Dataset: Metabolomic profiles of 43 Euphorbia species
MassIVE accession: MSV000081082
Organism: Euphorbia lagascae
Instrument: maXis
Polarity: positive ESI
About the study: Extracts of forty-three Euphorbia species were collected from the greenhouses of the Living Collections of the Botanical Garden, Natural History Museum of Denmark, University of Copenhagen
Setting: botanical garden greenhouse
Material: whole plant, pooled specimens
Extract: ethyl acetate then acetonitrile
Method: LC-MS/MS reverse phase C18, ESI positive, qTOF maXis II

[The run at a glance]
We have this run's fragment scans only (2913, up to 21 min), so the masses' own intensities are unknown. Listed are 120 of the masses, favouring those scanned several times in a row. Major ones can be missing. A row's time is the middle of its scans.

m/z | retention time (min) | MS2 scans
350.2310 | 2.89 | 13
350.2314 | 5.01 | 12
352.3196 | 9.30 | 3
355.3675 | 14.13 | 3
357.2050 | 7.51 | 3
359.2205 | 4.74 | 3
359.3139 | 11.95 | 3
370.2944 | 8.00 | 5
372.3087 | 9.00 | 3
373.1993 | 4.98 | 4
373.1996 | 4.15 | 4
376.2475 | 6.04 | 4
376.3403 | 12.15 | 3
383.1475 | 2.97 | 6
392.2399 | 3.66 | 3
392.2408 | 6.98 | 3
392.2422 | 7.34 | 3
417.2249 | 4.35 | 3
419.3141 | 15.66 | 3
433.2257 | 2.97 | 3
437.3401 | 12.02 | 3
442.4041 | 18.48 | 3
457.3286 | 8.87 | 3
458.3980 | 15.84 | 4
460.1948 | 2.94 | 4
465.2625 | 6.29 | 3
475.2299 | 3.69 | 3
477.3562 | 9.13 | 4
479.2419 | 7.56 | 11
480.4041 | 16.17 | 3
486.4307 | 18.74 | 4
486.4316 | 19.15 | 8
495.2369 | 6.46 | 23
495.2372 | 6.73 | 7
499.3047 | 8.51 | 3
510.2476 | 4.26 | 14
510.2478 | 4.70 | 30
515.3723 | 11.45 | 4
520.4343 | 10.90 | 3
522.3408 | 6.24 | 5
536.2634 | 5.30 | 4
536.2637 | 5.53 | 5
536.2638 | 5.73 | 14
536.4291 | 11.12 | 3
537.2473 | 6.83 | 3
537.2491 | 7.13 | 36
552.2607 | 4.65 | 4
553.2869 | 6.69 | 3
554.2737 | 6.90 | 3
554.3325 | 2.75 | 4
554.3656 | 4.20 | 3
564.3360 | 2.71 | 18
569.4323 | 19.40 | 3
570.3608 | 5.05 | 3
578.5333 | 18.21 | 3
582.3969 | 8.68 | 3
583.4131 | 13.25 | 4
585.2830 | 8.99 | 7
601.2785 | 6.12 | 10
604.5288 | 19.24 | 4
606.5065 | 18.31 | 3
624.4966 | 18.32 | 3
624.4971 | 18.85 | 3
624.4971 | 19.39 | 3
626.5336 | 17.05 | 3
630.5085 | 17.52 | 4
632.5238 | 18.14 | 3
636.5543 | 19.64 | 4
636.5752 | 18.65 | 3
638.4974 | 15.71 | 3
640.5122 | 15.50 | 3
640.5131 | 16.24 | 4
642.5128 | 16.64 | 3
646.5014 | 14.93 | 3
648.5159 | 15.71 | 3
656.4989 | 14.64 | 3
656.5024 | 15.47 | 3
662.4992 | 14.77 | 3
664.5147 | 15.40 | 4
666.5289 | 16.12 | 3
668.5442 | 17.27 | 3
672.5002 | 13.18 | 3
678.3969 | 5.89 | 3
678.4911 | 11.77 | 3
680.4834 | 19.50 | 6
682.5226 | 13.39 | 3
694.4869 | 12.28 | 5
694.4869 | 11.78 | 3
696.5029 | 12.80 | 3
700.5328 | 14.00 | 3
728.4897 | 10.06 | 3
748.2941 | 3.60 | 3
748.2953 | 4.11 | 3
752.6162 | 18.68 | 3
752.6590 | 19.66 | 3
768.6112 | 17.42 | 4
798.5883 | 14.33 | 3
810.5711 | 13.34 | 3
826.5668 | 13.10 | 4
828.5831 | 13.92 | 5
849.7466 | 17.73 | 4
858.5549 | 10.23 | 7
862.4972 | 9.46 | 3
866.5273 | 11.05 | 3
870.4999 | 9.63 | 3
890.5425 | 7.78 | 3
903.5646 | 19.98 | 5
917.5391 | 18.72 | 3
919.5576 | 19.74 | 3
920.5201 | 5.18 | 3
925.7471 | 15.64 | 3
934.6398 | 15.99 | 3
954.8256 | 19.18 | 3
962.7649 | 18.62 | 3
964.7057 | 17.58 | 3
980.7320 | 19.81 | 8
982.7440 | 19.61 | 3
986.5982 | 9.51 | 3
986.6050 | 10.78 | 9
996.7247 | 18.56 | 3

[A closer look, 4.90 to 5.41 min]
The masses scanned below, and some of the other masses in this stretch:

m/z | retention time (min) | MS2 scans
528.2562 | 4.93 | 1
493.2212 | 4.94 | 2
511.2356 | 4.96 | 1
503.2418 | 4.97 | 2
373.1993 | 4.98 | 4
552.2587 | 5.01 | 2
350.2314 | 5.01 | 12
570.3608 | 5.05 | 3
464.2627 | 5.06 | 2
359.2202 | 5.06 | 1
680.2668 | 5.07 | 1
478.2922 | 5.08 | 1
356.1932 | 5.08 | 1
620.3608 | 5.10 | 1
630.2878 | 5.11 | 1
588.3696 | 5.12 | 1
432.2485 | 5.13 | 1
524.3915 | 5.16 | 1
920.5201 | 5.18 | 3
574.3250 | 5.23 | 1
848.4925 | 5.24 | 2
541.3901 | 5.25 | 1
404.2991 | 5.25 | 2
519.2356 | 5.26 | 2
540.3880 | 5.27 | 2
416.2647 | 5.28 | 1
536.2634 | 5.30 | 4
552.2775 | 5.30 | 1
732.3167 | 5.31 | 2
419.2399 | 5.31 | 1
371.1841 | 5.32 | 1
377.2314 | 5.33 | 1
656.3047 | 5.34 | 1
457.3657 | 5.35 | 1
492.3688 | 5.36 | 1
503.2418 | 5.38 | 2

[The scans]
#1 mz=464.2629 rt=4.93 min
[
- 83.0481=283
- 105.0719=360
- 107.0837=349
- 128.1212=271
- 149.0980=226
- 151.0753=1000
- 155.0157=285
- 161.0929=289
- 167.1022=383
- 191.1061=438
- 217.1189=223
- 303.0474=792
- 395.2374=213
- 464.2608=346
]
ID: C25H38NO7+; most likely C25H34O7 as [M+NH4]+. No structure assigned. Much of the strong signal is not assigned to this ion.

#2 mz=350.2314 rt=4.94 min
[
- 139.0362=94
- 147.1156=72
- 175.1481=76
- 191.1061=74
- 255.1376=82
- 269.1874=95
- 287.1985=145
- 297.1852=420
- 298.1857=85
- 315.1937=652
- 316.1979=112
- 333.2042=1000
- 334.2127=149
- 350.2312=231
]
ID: C20H32NO4+; most likely C20H28O4 as [M+NH4]+. No structure assigned.

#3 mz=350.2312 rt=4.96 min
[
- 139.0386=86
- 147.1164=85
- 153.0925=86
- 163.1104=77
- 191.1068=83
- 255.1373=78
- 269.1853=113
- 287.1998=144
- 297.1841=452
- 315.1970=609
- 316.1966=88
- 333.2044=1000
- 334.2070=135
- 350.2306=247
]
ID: C20H32NO4+; most likely C20H28O4 as [M+NH4]+. No structure assigned.

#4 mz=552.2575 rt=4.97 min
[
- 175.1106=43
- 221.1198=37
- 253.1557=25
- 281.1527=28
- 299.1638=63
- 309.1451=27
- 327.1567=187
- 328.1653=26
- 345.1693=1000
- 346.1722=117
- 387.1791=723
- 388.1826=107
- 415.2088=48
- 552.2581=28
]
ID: Ion formula probably C31H38NO8+. This ion alone may not settle the call.

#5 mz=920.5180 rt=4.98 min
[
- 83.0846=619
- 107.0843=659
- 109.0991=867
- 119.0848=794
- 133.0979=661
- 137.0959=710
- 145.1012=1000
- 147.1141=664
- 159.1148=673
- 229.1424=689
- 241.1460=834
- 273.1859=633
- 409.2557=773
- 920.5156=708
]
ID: Ion formula probably C45H78NO18+.

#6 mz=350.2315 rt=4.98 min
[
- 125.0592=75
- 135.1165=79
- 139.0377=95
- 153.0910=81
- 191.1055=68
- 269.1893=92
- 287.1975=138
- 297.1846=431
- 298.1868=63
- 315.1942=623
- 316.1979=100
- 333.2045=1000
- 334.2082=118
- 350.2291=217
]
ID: C20H32NO4+; most likely C20H28O4 as [M+NH4]+. No structure assigned.

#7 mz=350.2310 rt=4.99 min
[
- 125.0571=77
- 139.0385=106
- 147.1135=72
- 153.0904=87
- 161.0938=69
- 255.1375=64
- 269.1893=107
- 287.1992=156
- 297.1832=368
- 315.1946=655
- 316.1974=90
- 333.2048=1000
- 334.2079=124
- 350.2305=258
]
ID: C20H32NO4+; most likely C20H28O4 as [M+NH4]+. No structure assigned.

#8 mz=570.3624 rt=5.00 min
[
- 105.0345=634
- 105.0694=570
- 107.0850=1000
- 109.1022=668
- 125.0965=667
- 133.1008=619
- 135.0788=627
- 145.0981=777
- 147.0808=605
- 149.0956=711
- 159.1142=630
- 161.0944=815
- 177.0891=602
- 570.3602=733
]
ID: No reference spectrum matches. No formula scored well. By mass alone: 149.0956 C10H13O+, 107.0850 C8H11+, 105.0694 C8H9+.

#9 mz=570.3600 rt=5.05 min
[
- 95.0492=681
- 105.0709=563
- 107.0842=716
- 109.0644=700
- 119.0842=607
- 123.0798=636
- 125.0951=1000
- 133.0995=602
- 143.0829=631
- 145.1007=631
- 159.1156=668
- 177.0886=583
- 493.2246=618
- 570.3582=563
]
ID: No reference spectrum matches. No formula scored well. By mass alone: 159.1156 C12H15+, 123.0798 C8H11O+, 109.0644 C7H9O+, 107.0842 C8H11+, 95.0492 C6H7O+.

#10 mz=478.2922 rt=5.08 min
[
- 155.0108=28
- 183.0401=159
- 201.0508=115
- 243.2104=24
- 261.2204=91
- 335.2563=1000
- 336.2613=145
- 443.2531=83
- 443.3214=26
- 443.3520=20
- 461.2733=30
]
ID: Tentatively CCC=CCC=CCC=CCCCCCCCC(=O)OCC(O)COP(=O)(O)OCC or a related isomer (C23H41O7P, [M+NH4]+).

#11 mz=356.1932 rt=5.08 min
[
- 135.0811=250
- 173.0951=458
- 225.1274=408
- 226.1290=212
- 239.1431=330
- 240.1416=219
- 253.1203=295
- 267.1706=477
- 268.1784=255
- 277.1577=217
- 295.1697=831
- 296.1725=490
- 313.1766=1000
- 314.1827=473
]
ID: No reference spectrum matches. No formula scored well.

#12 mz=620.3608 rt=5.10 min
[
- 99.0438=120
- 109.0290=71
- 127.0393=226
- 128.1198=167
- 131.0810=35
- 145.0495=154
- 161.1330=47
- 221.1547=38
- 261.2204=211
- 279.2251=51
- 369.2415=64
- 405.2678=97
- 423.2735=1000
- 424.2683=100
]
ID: The ion is C30H54NO12+. Likely class: Fatty Acyls.

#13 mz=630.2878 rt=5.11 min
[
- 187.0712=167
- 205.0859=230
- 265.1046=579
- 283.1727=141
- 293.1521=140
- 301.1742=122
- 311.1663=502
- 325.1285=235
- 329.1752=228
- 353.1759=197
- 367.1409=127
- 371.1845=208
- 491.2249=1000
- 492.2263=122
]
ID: The ion is C33H44NO11+. Likely class: Prenol lipids.

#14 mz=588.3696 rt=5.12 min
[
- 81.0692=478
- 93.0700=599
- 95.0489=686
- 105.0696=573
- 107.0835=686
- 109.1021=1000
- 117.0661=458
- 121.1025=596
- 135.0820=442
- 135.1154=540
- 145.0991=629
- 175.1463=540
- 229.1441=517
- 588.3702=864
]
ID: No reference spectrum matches. No formula scored well. By mass alone: 145.0991 C11H13+, 105.0696 C8H9+, 95.0489 C6H7O+, 93.0700 C7H9+, 81.0692 C6H9+.

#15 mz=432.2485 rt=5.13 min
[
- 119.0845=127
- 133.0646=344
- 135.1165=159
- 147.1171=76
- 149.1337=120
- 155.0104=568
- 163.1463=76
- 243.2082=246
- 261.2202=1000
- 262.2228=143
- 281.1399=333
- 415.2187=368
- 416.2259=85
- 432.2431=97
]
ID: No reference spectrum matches. No formula scored well. Losses from the precursor: NH3 to 415.2187. By mass alone: 163.1463 C12H19+, 119.0845 C9H11+.

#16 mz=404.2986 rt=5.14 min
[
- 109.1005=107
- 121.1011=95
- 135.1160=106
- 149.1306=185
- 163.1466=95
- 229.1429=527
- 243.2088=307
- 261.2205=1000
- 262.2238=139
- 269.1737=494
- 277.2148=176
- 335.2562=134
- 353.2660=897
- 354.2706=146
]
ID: C21H42NO6+; most likely C21H38O6 as [M+NH4]+. No structure assigned.

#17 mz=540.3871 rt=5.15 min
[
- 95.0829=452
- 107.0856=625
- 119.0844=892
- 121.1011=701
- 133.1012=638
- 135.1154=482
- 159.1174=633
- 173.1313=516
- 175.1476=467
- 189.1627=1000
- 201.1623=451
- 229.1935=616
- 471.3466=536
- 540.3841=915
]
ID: C30H54NO7+; most likely C30H50O7 as [M+NH4]+. No structure assigned.

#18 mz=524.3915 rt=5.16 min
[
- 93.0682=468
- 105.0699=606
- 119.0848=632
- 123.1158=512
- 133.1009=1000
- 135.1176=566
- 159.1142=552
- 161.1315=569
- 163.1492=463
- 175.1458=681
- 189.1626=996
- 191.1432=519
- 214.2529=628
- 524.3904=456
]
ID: Ion formula probably C30H54NO6+.

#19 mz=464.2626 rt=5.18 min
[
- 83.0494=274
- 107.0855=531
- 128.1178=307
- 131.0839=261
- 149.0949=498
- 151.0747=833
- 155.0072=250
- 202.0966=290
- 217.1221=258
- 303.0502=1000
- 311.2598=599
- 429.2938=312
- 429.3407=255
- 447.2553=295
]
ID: Ion formula probably C25H38NO7+.

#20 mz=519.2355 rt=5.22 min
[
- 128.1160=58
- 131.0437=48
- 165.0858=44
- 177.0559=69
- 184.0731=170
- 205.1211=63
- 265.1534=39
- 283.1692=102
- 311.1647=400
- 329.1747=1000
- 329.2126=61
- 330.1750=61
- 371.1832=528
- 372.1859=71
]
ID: Ion formula probably C31H35O7+. This ion alone may not settle the call.

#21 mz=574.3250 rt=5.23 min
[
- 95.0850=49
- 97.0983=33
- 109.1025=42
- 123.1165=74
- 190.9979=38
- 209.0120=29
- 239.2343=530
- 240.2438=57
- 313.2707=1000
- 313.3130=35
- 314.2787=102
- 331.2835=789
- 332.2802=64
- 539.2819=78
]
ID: Tentatively the lipid SQMG 16:0 (C25H48O11S, [M+NH4]+).

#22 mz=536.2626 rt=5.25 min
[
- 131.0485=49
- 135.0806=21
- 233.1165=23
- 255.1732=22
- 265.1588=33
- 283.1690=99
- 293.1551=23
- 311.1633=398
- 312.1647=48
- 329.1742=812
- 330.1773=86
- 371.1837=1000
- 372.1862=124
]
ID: The ion is C31H38NO7+.

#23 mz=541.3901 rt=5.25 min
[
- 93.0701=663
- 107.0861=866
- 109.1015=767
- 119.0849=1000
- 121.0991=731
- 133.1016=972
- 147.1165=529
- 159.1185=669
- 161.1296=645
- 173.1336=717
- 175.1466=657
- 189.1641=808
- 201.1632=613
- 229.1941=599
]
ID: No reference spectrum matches. No formula scored well. By mass alone: 119.0849 C9H11+.

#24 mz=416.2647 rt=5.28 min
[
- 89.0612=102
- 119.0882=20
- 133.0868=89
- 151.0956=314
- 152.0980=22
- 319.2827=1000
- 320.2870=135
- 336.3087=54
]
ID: Tentatively 2-[2-(2-dodecoxyethoxy)ethoxy]ethyl hydrogen sulfate, CCCCCCCCCCCCOCCOCCOCCOS(=O)(=O)O or a related isomer (C18H38O7S, [M+NH4]+). Likely class: Organic sulfuric acids and derivatives.

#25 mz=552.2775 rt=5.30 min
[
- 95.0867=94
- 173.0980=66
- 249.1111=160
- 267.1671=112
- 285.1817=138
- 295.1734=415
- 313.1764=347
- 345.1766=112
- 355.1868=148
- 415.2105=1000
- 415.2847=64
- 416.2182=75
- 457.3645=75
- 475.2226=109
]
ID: The ion is C28H42NO10+.

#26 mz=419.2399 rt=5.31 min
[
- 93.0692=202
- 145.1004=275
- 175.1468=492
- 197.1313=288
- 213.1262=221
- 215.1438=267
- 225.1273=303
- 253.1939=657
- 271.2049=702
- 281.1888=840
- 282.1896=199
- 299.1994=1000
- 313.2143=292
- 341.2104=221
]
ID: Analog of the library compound (CC(=O)OC1CCC2(C)C(=CCC3C2CCC2(C)C3CC3OC32C(C)OC(C)=O)C1); mass difference +1.9793, +O -CH2. Likely C24H34O6, observed as [M+H]+. Treat the relationship as a lead only.

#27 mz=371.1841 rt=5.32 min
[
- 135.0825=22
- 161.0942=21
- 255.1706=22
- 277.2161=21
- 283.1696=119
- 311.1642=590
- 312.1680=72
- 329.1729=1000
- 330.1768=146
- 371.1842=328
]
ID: Ion formula probably C22H27O5+. This ion alone may not settle the call.

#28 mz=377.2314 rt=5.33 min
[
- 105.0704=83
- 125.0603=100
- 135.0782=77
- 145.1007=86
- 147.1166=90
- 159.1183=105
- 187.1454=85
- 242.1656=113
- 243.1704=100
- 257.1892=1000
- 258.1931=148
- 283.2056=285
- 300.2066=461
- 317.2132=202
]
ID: C22H33O5+; most likely C22H32O5 as [M+H]+. No structure assigned.
Ranked candidates for C22H32O5 [M+H]+: CC(=O)OC1CCC2C(CCC3C2CCC2(C)C(OC(C)=O)C(=O)CC32)C1 0.13; CC(=O)OC1CCC2C(C1)C(=O)CC1C2CCC2(C)C(OC(C)=O)CCC12 0.05; CC(=O)OC1CCC2C3CCC4(C)C(OC(C)=O)CCC4C3CC3OC32C1 0.03; other 0.79

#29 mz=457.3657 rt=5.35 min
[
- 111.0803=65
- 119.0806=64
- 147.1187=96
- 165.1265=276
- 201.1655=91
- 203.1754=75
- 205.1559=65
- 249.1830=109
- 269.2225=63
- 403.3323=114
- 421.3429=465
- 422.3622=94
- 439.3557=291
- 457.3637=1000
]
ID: The ion is C30H49O3+.

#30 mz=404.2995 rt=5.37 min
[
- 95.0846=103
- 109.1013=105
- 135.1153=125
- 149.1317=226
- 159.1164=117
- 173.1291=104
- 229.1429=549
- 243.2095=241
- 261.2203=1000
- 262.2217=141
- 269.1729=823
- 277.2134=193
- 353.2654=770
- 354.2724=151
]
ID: C21H42NO6+; most likely C21H38O6 as [M+NH4]+. No structure assigned.

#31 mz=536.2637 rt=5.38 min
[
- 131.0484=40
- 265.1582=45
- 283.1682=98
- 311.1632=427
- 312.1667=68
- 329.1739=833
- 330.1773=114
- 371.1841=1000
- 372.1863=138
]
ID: C31H38NO7+; most likely C31H34O7 as [M+NH4]+. No structure assigned.
Ranked candidates for C31H34O7 [M+NH4]+: C=C1C(OC(=O)C=Cc2ccccc2)CCC2(C)C(=O)C(OC(C)=O)C34C(C)C(=O)CC(C(=O)C123)C4(C)C (in silico) 0.05; C=C1C(OC(=O)C=Cc2ccccc2)CCC2(C)C(=O)C(=O)C3=C(C)C(=O)CC(C(OC(C)=O)C12)C3(C)C (in silico) 0.05; other 0.90

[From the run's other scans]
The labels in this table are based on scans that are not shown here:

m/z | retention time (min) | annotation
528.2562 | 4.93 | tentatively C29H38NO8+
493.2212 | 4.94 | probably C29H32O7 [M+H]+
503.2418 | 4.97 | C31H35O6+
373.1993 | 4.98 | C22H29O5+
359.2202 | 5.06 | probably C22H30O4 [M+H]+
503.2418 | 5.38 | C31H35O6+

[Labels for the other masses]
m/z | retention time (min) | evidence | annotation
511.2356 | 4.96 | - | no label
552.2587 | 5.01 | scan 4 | tentatively C31H38NO8+
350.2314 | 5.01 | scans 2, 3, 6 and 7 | probably C20H28O4 [M+NH4]+
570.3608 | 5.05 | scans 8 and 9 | no label
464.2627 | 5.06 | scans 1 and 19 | probably C25H34O7 [M+NH4]+ (the spectrum may be mixed)
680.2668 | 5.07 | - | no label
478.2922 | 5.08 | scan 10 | tentatively CCC=CCC=CCC=CCCCCCCCC(=O)OCC(O)COP(=O)(O)OCC or an isomer, C23H41O7P [M+NH4]+
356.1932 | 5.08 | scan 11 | no label
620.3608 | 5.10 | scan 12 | C30H54NO12+
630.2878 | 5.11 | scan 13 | C33H44NO11+
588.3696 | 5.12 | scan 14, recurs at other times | no label (perhaps background, or a peak's tail)
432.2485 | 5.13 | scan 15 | no label
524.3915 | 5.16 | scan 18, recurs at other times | tentatively C30H54NO6+ (perhaps background, or a peak's tail)
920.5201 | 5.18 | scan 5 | tentatively C45H78NO18+
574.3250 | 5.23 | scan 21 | tentatively SQMG 16:0, C25H48O11S [M+NH4]+
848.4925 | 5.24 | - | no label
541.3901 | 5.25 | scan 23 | no label
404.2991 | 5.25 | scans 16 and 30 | probably C21H38O6 [M+NH4]+
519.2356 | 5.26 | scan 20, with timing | probably [M+H]+ of the molecule that gives 536.2634 (C31H34O7)
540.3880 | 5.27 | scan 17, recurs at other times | probably C30H50O7 [M+NH4]+ (perhaps background, or a peak's tail)
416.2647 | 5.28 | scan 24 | tentatively 2-[2-(2-dodecoxyethoxy)ethoxy]ethyl hydrogen sulfate or an isomer, C18H38O7S [M+NH4]+, usually a lab contaminant
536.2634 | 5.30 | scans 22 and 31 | probably C31H34O7 [M+NH4]+
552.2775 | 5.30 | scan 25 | C28H42NO10+
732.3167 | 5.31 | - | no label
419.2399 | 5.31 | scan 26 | probably C24H34O6 [M+H]+
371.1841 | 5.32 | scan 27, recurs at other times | tentatively C22H27O5+ (perhaps background, or a peak's tail)
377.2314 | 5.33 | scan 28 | probably C22H32O5 [M+H]+
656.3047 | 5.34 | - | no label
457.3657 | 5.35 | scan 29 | C30H49O3+
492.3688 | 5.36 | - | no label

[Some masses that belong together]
- At 5.30 min, 2 masses probably come from one molecule, C31H34O7: 536.2634 [M+NH4]+ and 519.2356 [M+H]+.